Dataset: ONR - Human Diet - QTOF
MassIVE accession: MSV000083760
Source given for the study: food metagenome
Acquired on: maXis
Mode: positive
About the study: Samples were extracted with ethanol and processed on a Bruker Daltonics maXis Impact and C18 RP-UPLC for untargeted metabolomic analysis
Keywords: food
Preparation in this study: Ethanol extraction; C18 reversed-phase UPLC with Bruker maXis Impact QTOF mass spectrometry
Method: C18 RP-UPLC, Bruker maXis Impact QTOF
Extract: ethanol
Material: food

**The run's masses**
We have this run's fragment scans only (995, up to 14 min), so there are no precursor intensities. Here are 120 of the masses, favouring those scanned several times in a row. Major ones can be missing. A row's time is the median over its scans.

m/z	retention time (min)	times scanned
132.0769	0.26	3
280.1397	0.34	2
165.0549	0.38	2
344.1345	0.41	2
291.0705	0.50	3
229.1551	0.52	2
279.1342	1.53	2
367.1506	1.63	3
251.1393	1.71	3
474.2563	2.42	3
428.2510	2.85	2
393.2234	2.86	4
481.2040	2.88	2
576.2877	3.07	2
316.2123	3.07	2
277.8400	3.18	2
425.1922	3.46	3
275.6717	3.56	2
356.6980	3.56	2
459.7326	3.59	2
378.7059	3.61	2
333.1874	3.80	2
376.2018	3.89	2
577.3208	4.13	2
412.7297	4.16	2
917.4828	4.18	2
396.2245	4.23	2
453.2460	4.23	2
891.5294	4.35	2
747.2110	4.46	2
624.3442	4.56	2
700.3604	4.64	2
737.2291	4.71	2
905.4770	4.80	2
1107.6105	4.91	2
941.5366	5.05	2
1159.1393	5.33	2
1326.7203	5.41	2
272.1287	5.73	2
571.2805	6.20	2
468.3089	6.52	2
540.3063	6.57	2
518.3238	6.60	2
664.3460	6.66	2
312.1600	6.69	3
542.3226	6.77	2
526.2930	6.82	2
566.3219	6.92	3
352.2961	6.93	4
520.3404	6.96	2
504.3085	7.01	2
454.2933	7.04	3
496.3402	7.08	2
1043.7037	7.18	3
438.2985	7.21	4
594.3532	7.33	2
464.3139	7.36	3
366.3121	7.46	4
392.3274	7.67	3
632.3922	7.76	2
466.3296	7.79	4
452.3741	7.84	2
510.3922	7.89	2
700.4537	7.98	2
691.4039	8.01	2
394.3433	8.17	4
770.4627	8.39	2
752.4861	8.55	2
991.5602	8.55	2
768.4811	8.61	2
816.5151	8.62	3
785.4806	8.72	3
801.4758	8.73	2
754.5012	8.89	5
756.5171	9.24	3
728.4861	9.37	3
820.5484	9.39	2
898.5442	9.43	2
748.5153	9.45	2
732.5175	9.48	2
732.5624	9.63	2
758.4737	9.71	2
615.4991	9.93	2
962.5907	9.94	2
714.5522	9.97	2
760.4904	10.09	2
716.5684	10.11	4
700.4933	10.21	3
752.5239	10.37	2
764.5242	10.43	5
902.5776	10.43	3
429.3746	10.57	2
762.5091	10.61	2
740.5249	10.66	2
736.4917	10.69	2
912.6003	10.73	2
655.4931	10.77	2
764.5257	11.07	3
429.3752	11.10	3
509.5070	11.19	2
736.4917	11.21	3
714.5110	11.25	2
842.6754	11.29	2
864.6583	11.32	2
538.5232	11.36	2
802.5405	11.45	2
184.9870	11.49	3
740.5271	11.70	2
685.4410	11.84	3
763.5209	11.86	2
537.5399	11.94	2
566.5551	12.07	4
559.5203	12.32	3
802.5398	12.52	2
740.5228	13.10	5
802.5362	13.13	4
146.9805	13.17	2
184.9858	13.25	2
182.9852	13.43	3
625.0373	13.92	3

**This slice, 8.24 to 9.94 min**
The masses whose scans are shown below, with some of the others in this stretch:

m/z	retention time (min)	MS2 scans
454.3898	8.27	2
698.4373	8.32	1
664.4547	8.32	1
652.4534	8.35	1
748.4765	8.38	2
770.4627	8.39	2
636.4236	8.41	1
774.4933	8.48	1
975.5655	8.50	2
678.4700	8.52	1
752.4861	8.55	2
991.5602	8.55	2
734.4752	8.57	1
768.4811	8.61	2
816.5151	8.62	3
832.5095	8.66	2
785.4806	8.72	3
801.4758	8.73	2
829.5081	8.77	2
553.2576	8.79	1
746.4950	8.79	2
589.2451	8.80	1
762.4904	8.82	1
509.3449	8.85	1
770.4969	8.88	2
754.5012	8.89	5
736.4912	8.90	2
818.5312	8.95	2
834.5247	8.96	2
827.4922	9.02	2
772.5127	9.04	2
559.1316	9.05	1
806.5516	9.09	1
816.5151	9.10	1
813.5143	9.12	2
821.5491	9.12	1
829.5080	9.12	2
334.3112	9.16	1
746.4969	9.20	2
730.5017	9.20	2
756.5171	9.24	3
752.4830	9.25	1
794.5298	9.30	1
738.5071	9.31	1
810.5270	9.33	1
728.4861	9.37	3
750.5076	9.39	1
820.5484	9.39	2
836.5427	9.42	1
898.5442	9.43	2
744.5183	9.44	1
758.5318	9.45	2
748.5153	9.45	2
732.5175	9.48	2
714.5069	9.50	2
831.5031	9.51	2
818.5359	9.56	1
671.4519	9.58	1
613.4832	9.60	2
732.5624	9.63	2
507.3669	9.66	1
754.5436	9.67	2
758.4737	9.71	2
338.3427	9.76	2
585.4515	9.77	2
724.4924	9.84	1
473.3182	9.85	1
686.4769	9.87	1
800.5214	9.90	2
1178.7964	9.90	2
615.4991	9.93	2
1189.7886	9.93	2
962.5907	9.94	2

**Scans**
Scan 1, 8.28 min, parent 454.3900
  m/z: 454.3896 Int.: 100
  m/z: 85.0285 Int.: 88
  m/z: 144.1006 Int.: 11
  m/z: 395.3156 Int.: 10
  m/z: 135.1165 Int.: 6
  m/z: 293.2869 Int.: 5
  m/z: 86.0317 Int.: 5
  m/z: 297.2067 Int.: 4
A weak lead: CAR 20:1, C27H52NO4, [M]+. (p = 0.61).
Annotated peaks: 454.3896 = precursor; 395.3156 = C24H43O4+ loss of C3H9N; 297.2067 = C17H29O4+ loss of C10H23N; 135.1165 = C10H15+; 85.0285 = C4H5O2+

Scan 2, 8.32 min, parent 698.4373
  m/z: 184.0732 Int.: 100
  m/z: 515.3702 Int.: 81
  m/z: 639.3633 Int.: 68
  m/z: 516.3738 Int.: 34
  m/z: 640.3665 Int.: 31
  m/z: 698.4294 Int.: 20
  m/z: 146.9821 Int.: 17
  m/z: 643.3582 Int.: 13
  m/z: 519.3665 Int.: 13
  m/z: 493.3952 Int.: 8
Composition C35H66NNaO9P+; not identified further. (p = 0.93). Likely class: Glycerophospholipids.
Annotated peaks: 639.3633 = C32H57NaO9P+ loss of C3H9N; 519.3665 = C29H52NaO6+ loss of C6H14NO3P; 146.9821 = C2H5NaO4P+

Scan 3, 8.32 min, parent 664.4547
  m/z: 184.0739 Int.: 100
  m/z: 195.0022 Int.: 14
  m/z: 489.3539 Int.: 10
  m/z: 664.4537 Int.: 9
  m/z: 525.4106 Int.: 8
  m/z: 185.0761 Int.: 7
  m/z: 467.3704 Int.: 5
Tentative composition C34H67NO9P+. (p = 0.66).
Annotated peaks: 664.4537 = precursor; 184.0739 = C5H15NO4P+

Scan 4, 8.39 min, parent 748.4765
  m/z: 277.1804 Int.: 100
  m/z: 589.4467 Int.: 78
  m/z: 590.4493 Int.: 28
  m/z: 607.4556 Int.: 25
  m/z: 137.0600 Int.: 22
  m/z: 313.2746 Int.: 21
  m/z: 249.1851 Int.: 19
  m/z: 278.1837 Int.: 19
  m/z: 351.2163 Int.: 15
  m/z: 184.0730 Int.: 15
Tentative composition C38H71NO11P+. (p = 0.59).
Annotated peaks: 589.4467 = C36H61O6+; 351.2163 = C20H31O5+; 313.2746 = C19H37O3+; 277.1804 = C17H25O3+; 249.1851 = C16H25O2+; 184.0730 = C5H15NO4P+; 137.0600 = C8H9O2+

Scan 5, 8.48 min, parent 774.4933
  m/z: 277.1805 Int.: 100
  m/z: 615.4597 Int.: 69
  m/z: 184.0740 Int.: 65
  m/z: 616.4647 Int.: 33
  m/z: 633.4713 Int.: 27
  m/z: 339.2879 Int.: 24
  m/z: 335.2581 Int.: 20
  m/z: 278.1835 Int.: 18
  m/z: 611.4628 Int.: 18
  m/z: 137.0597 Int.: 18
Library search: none. No confident formula.

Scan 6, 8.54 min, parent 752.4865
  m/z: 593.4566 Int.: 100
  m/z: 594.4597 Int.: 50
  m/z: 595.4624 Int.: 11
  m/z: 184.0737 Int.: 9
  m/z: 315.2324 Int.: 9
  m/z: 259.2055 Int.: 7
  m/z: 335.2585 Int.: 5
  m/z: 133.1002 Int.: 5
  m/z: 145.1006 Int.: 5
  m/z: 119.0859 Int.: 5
Tentative composition C41H71NO9P+. (p = 0.74).
Annotated peaks: 335.2585 = C21H35O3+; 315.2324 = C21H31O2+; 259.2055 = C18H27O+; 184.0737 = C5H15NO4P+; 145.1006 = C11H13+; 119.0859 = C9H11+

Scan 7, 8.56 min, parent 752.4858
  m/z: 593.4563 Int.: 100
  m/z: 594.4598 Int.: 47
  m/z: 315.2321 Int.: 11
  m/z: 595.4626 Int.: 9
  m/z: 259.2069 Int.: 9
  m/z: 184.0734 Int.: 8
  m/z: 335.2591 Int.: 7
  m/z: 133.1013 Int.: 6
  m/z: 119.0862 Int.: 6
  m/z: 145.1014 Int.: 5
Tentative composition C41H71NO9P+. (p = 0.74).
Annotated peaks: 335.2591 = C21H35O3+; 315.2321 = C21H31O2+; 259.2069 = C18H27O+; 184.0734 = C5H15NO4P+; 145.1014 = C11H13+; 133.1013 = C10H13+; 119.0862 = C9H11+

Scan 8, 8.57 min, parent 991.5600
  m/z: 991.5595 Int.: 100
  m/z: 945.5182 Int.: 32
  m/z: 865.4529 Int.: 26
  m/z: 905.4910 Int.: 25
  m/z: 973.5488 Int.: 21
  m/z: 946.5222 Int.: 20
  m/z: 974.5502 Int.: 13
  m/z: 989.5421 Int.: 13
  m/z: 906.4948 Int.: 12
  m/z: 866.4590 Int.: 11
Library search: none. No confident formula. Neutral losses: H2O to 973.5488, C2H6O to 945.5182.

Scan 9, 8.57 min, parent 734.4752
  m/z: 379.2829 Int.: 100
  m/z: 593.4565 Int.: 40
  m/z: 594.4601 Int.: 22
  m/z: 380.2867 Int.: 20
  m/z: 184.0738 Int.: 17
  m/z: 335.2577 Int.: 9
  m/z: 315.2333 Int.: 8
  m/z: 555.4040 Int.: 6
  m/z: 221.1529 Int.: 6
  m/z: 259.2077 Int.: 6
Tentative composition C41H69NO8P+.

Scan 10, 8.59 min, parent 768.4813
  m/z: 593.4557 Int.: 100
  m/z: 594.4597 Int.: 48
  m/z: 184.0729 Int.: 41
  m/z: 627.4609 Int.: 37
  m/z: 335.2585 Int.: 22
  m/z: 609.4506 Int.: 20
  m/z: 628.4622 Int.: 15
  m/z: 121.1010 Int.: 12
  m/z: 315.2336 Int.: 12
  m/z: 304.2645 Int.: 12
Tentative composition C41H71NO10P+. (p = 0.65).
Annotated peaks: 335.2585 = C21H35O3+; 315.2336 = C21H31O2+; 304.2645 = C20H34NO+; 184.0729 = C5H15NO4P+; 121.1010 = C9H13+

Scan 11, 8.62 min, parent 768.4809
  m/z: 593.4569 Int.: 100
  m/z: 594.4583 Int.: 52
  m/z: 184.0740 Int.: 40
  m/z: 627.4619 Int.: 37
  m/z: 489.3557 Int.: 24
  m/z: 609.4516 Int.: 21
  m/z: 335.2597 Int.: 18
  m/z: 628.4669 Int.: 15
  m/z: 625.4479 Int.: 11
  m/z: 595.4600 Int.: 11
Tentative composition C41H71NO10P+. (p = 0.65).
Annotated peaks: 335.2597 = C21H35O3+; 184.0740 = C5H15NO4P+

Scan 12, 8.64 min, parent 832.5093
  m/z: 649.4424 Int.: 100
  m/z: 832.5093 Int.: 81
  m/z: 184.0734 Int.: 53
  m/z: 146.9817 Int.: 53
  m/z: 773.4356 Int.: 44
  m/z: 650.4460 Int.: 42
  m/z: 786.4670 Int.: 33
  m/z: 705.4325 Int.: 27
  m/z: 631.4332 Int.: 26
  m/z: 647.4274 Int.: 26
Tentative composition C44H76NNaO10P+. (p = 0.52).
Annotated peaks: 786.4670 = C42H70NNaO9P+ loss of C2H6O; 773.4356 = C41H67NaO10P+ loss of C3H9N; 146.9817 = C2H5NaO4P+

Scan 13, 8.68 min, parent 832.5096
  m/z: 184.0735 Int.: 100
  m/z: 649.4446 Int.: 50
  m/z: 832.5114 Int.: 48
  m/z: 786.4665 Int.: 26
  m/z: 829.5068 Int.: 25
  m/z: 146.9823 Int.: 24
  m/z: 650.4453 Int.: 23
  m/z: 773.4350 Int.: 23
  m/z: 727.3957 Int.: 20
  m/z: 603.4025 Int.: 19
Tentative composition C44H76NNaO10P+. (p = 0.52).
Annotated peaks: 773.4350 = C41H67NaO10P+ loss of C3H9N; 146.9823 = C2H5NaO4P+

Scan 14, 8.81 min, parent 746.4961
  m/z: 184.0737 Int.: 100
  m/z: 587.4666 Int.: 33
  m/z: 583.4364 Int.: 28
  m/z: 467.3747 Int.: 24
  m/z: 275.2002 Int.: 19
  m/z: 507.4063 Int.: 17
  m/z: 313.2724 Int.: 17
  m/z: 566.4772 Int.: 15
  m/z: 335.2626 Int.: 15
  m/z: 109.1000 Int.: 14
Tentative composition C39H73NO10P+. (p = 0.76). Likely class: Glycerophospholipids.
Annotated peaks: 587.4666 = C37H63O5+; 566.4772 = C34H64NO5+ loss of C5H9O5P; 507.4063 = C31H55O5+; 467.3747 = C28H51O5+; 335.2626 = C24H33N+•; 275.2002 = C18H27O2+; 184.0737 = C5H15NO4P+

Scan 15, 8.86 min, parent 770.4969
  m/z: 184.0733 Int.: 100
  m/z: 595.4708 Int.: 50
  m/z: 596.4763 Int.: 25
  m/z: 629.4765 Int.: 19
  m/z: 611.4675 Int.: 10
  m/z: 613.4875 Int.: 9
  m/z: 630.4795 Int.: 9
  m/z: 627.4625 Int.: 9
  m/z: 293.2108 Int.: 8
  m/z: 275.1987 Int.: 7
Tentative composition C41H73NO10P+. (p = 0.86).
Annotated peaks: 595.4708 = C32H68O7P+ loss of C9H5NO3; 293.2108 = C18H29O3+; 184.0733 = C5H15NO4P+

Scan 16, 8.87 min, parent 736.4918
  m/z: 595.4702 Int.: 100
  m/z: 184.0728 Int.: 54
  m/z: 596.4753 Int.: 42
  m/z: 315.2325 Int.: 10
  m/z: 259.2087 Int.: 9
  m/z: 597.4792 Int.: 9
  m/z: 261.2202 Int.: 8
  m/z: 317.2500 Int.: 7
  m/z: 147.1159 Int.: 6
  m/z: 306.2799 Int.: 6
Composition C41H71NO8P+; not identified further.

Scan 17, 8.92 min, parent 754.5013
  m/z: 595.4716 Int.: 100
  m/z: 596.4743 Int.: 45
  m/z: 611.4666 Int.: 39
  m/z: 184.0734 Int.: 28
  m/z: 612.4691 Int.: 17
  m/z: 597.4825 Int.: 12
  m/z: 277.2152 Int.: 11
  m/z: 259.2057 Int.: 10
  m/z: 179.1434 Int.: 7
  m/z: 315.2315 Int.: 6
Tentative composition C41H73NO9P+. (p = 0.90). Likely class: Glycerophospholipids. A better scan would help confirm this.
Annotated peaks: 315.2315 = C21H31O2+; 259.2057 = C18H27O+; 184.0734 = C5H15NO4P+; 179.1434 = C12H19O+

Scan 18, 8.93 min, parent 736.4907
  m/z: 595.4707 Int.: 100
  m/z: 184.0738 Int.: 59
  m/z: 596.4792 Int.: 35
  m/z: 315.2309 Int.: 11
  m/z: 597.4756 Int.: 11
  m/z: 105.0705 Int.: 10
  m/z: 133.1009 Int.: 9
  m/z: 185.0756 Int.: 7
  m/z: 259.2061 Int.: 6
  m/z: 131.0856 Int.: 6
Composition C41H71NO8P+; not identified further.

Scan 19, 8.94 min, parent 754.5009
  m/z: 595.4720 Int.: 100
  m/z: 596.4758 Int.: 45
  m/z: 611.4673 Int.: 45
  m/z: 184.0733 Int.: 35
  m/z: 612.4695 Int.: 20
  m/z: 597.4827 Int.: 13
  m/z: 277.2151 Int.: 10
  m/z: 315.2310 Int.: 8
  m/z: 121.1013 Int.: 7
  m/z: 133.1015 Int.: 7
Tentative composition C41H73NO9P+. A better scan would help confirm this. (p = 0.85).
Annotated peaks: 184.0733 = C5H15NO4P+; 133.1015 = C10H13+; 121.1013 = C9H13+

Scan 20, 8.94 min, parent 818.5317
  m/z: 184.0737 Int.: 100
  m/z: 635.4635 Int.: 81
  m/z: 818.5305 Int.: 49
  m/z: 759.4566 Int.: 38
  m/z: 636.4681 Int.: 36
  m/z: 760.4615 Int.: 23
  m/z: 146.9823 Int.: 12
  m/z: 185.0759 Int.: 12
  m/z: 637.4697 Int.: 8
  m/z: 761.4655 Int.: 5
Tentative composition C44H78NNaO9P+. (p = 0.83).
Annotated peaks: 818.5305 = precursor; 759.4566 = C41H69NaO9P+ loss of C3H9N; 146.9823 = C2H5NaO4P+

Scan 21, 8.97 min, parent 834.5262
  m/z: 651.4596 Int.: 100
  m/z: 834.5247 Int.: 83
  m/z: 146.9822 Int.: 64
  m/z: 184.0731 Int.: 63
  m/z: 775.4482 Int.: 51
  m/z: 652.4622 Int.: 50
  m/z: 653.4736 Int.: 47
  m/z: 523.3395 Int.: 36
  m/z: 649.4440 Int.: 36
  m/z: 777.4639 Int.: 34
Probably PC 36:5;O2, C44H78NO10P, as [M+Na]+. (p = 0.76).
Annotated peaks: 834.5247 = precursor; 653.4736 = C41H66O4P+; 146.9822 = C2H5NaO4P+

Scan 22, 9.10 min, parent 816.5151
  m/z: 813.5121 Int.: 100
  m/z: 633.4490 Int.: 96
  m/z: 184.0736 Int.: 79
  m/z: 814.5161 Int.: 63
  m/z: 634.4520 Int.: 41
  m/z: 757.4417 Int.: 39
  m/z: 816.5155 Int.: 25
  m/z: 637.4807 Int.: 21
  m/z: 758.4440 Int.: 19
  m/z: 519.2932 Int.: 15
Composition C44H76NNaO9P+; not identified further. (p = 0.93). Likely class: Glycerophospholipids.
Annotated peaks: 816.5155 = precursor; 757.4417 = C41H67NaO9P+ loss of C3H9N

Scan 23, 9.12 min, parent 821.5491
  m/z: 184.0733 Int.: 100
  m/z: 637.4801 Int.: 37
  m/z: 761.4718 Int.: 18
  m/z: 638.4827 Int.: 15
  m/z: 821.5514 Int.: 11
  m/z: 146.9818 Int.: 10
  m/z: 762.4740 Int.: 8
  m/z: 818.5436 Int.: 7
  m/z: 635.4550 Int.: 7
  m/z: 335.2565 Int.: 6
Tentative composition C44H80NNaO9P+. What was isolated is the M+1 isotope of that ion. (p = 0.71)

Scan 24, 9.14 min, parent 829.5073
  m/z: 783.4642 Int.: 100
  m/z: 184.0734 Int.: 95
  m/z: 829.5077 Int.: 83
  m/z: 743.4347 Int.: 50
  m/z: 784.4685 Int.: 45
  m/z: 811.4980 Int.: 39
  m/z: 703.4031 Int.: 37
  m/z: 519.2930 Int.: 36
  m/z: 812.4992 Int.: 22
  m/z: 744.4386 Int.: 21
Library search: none. No confident formula. Neutral losses: H2O to 811.4980, C2H6O to 783.4642.

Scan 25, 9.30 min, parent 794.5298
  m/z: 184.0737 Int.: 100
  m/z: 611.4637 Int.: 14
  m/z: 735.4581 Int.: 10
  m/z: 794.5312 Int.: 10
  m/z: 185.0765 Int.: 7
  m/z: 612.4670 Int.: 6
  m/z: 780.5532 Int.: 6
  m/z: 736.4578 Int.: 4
Tentative composition C42H78NNaO9P+. Another ion of the same compound would help confirm this. (p = 0.64).
Annotated peaks: 794.5312 = precursor; 735.4581 = C39H69NaO9P+ loss of C3H9N

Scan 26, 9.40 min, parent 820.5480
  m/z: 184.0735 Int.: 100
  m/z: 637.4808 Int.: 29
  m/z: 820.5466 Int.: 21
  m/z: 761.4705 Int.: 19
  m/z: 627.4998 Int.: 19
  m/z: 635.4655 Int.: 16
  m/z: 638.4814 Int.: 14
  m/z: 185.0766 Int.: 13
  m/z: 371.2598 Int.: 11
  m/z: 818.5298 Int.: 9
Tentative composition C44H80NNaO9P+. (p = 0.81).
Annotated peaks: 820.5466 = precursor; 371.2598 = C24H35O3+

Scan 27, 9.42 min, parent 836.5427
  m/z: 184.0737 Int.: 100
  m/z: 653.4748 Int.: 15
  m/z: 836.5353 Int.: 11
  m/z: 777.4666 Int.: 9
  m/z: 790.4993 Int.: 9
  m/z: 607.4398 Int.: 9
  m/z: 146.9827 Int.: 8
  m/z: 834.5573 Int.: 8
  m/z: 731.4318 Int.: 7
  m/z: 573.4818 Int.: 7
Tentative composition C46H79NO10P+. (p = 0.59).
Structure candidates for C46H78NO10P [M+H]+, most likely first: CCCc1oc(CCCCCCCCC(=O)OCC(COP(=O)([O-])OCC[N+](C)(C)C)OC(=O)CCCC=CCC=CCC=CCC=CCCCCCO)c(C)c1C: 9%; CCCc1oc(CCCCCCCCC(=O)OC(COC(=O)CCCC=CCC=CCC=CCC=CCCCCCO)COP(=O)([O-])OCC[N+](C)(C)C)c(C)c1C: 8%; something else: 83%
Annotated peaks: 653.4748 = C34H70O9P+ loss of C12H9NO; 607.4398 = C39H59O5+; 184.0737 = C5H15NO4P+

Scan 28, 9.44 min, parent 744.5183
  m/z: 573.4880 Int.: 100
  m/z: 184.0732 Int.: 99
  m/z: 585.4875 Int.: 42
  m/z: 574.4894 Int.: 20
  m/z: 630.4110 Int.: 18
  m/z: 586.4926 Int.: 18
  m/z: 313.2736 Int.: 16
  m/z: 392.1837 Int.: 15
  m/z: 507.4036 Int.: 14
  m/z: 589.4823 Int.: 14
Probably PC 32:3;O, C40H74NO9P, as [M+H]+. (p = 0.76).
Annotated peaks: 589.4823 = C37H65O5+ loss of C3H10NO4P; 585.4875 = C38H65O4+; 573.4880 = C37H65O4+ loss of C3H10NO5P; 507.4036 = C31H55O5+; 392.1837 = C17H31NO7P+; 313.2736 = C19H37O3+; 184.0732 = C5H15NO4P+

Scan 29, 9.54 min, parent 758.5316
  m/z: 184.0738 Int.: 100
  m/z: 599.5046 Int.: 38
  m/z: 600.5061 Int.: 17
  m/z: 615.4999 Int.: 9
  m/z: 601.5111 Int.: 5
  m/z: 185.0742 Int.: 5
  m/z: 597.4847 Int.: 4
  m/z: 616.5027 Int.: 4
Tentative composition C41H77NO9P+. (p = 0.59). Likely class: Glycerophospholipids.
Annotated peaks: 615.4999 = C39H67O5+; 599.5046 = C39H67O4+; 597.4847 = C32H70O7P+ loss of C9H7NO2; 184.0738 = C5H15NO4P+

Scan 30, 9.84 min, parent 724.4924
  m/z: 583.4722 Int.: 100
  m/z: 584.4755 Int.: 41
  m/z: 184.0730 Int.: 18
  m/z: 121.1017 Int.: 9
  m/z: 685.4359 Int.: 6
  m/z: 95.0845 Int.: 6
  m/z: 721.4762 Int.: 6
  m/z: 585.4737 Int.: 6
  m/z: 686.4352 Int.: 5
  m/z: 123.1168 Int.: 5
Composition C40H71NO8P+; not identified further.

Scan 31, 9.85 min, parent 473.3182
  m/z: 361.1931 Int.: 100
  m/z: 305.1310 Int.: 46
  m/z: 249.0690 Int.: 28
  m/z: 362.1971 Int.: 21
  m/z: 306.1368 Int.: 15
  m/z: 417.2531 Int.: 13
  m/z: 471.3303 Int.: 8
Ion C29H46O3P+, likely [M+H]+ of C29H45O3P; structure open. (p = 0.94). Likely class: Benzene and substituted derivatives.
Structure candidates for C29H45O3P [M+H]+, most likely first: CC(C)(C)c1ccc(OP(C)(=O)Oc2ccc(C(C)(C)C)cc2C(C)(C)C)c(C(C)(C)C)c1: 25%; bis(2,4-ditert-butylphenyl) methyl phosphite, COP(Oc1ccc(C(C)(C)C)cc1C(C)(C)C)Oc1ccc(C(C)(C)C)cc1C(C)(C)C: 14%; Cc1cc(C(C)(C)C)c(OP(O)Oc2ccc(C(C)(C)C)cc2C(C)(C)C)c(C(C)(C)C)c1: 11%; something else: 50%
Annotated peaks: 361.1931 = C21H30O3P+ loss of C8H16; 305.1310 = C17H22O3P+ loss of C12H24; 249.0690 = C13H14O3P+

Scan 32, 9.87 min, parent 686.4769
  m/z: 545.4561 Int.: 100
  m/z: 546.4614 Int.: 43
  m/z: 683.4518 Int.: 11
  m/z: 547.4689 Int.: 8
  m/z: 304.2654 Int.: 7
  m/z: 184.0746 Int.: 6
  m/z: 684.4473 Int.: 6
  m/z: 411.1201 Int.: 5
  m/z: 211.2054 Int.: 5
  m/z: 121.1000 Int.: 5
Composition C37H69NO8P+; not identified further. (p = 1.00). Likely class: Glycerophospholipids.
Annotated peaks: 545.4561 = C35H61O4+ loss of C2H8NO4P; 304.2654 = C20H34NO+; 211.2054 = C14H27O+; 184.0746 = C5H15NO4P+

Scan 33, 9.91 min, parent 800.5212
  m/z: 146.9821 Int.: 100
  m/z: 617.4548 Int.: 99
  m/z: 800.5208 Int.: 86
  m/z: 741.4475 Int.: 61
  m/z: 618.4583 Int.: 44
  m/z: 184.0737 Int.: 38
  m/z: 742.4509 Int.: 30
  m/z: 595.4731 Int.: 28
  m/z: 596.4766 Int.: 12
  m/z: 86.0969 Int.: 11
Composition C44H76NNaO8P+; not identified further. (p = 0.97). Likely class: Glycerophospholipids.
Annotated peaks: 800.5208 = precursor; 741.4475 = C41H67NaO8P+ loss of C3H9N; 146.9821 = C2H5NaO4P+; 86.0969 = C5H12N+

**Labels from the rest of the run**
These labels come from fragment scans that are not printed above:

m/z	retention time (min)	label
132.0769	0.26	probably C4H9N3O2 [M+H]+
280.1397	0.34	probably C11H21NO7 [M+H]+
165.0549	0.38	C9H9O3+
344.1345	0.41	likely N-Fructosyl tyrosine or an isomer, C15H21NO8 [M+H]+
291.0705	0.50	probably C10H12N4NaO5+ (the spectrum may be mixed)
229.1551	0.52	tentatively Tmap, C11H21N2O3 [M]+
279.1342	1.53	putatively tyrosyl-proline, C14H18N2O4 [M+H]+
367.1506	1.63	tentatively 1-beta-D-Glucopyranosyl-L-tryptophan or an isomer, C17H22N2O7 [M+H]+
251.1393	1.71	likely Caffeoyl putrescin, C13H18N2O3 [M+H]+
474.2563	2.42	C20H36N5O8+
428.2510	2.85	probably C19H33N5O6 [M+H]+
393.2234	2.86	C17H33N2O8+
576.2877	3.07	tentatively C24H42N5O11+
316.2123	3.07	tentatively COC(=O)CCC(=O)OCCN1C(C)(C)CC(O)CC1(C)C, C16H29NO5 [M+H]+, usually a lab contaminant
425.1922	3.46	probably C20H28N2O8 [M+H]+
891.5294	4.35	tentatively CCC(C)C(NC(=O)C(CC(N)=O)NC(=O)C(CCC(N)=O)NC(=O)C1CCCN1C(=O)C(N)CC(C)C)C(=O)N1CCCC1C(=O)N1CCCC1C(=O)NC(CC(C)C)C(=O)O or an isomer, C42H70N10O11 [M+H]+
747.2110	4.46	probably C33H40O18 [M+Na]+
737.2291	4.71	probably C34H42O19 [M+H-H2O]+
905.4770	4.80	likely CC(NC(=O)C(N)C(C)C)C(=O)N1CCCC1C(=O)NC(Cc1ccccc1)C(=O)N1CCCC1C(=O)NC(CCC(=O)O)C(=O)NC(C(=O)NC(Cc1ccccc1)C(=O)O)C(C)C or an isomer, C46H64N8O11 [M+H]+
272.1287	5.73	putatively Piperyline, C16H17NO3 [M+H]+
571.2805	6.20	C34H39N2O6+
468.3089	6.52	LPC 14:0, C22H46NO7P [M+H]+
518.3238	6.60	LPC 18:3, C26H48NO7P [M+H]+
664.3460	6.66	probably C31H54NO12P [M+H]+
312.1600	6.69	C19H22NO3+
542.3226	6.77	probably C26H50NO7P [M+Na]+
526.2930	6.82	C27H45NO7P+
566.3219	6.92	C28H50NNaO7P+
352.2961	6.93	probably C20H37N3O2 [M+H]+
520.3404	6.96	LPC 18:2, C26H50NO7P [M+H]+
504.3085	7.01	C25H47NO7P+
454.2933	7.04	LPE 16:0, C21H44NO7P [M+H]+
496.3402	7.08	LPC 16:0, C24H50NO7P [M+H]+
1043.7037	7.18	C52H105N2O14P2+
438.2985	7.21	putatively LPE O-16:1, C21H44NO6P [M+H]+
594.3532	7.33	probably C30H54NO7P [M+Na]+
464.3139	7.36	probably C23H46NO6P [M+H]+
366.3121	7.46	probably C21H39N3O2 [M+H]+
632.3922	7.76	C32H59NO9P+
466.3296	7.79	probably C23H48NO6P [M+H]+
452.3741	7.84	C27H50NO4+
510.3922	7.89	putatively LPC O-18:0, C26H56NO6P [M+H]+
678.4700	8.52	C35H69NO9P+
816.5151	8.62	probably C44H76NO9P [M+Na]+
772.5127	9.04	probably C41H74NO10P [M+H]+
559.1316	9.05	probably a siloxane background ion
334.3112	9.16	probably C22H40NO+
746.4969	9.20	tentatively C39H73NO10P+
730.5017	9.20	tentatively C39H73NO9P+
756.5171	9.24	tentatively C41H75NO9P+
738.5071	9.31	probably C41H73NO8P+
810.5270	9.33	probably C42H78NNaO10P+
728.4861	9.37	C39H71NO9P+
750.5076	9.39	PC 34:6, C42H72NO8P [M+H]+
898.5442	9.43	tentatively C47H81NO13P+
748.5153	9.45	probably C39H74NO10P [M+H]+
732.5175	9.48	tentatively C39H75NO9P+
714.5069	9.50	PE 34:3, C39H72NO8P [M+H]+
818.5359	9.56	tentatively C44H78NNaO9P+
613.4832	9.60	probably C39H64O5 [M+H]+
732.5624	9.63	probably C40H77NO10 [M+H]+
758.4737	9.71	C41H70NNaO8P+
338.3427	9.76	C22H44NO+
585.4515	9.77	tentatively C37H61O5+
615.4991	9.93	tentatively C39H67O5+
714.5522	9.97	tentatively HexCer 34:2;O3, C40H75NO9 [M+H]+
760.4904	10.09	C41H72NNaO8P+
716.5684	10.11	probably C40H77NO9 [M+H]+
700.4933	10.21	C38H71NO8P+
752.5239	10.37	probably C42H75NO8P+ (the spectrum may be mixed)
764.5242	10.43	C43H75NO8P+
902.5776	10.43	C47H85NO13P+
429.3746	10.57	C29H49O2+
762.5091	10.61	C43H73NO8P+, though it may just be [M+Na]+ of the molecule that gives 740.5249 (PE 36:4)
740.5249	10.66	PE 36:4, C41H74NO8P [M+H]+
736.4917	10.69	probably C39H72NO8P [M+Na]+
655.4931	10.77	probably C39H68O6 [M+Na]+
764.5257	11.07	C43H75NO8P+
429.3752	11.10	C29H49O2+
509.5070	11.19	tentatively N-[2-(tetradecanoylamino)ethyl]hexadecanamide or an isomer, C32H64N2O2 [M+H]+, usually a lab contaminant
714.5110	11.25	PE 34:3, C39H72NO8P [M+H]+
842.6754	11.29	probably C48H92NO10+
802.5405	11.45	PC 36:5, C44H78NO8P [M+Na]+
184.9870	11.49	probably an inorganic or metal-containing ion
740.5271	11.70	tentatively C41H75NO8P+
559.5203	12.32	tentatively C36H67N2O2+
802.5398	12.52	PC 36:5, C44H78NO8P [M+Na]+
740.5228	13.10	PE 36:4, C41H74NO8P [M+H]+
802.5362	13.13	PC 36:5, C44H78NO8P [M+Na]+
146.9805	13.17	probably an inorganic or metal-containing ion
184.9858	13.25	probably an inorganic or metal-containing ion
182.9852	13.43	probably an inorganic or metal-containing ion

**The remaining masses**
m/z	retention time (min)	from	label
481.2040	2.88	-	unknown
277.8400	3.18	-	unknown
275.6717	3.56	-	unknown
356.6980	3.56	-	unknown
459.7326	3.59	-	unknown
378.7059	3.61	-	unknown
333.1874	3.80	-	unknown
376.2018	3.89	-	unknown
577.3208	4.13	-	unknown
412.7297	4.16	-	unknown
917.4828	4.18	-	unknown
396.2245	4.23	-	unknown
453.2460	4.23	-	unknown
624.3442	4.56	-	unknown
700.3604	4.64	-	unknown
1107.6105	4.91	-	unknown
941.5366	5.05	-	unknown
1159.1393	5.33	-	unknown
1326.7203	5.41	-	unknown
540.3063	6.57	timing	probably [M+Na]+ of the molecule that gives 518.3238 (LPC 18:3)
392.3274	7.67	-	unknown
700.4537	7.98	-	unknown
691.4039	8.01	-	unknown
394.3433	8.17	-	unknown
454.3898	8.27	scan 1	tentatively CAR 20:1, C27H52NO4 [M]+
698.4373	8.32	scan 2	C35H66NNaO9P+
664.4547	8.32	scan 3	tentatively C34H67NO9P+
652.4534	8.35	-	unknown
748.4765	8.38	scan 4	tentatively C38H71NO11P+
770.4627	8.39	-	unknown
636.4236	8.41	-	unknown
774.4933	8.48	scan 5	unknown
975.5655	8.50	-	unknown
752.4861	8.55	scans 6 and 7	tentatively C41H71NO9P+
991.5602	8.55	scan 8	unknown
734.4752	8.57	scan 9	tentatively C41H69NO8P+
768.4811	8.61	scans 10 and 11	tentatively C41H71NO10P+
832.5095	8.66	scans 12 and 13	tentatively C44H76NNaO10P+
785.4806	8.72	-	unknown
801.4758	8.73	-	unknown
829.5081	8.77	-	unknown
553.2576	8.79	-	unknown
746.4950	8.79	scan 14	tentatively C39H73NO10P+
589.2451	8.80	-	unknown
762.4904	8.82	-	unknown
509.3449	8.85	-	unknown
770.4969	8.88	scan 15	tentatively C41H73NO10P+
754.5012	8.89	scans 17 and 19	tentatively C41H73NO9P+
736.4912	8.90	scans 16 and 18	probably C41H71NO8P+
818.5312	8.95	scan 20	tentatively C44H78NNaO9P+
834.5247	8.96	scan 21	likely PC 36:5;O2, C44H78NO10P [M+Na]+
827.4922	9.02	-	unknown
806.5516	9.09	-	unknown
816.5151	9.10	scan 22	C44H76NNaO9P+
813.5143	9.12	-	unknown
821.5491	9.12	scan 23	perhaps an isotope peak of C44H80NNaO9P+
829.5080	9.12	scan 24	unknown
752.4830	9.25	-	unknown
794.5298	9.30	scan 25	tentatively C42H78NNaO9P+
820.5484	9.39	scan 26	tentatively C44H80NNaO9P+
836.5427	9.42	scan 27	tentatively C46H79NO10P+
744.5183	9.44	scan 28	likely PC 32:3;O, C40H74NO9P [M+H]+
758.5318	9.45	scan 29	tentatively C41H77NO9P+
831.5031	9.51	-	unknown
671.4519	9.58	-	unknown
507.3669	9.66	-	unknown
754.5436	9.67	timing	probably [M+Na]+ of the molecule that gives 732.5624 (C40H77NO10)
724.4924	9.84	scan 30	probably C40H71NO8P+
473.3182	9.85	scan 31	probably C29H45O3P [M+H]+
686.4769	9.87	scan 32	C37H69NO8P+
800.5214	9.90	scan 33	C44H76NNaO8P+
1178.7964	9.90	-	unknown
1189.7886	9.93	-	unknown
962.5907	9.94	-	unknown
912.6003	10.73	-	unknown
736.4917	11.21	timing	probably [M+Na]+ of the molecule that gives 714.5110 (PE 34:3)
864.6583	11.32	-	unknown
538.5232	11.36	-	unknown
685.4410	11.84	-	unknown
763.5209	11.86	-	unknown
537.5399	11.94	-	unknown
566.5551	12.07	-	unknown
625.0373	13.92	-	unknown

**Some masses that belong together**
- At 6.60 min, 2 masses probably come from one molecule, LPC 18:3 (C26H48NO7P): 518.3238 [M+H]+ and 540.3063 [M+Na]+.
- At 9.63 min, 2 masses probably come from one molecule, C40H77NO10: 732.5624 [M+H]+ and 754.5436 [M+Na]+.
- At 11.25 min, 2 masses probably come from one molecule, PE 34:3 (C39H72NO8P): 714.5110 [M+H]+ and 736.4917 [M+Na]+.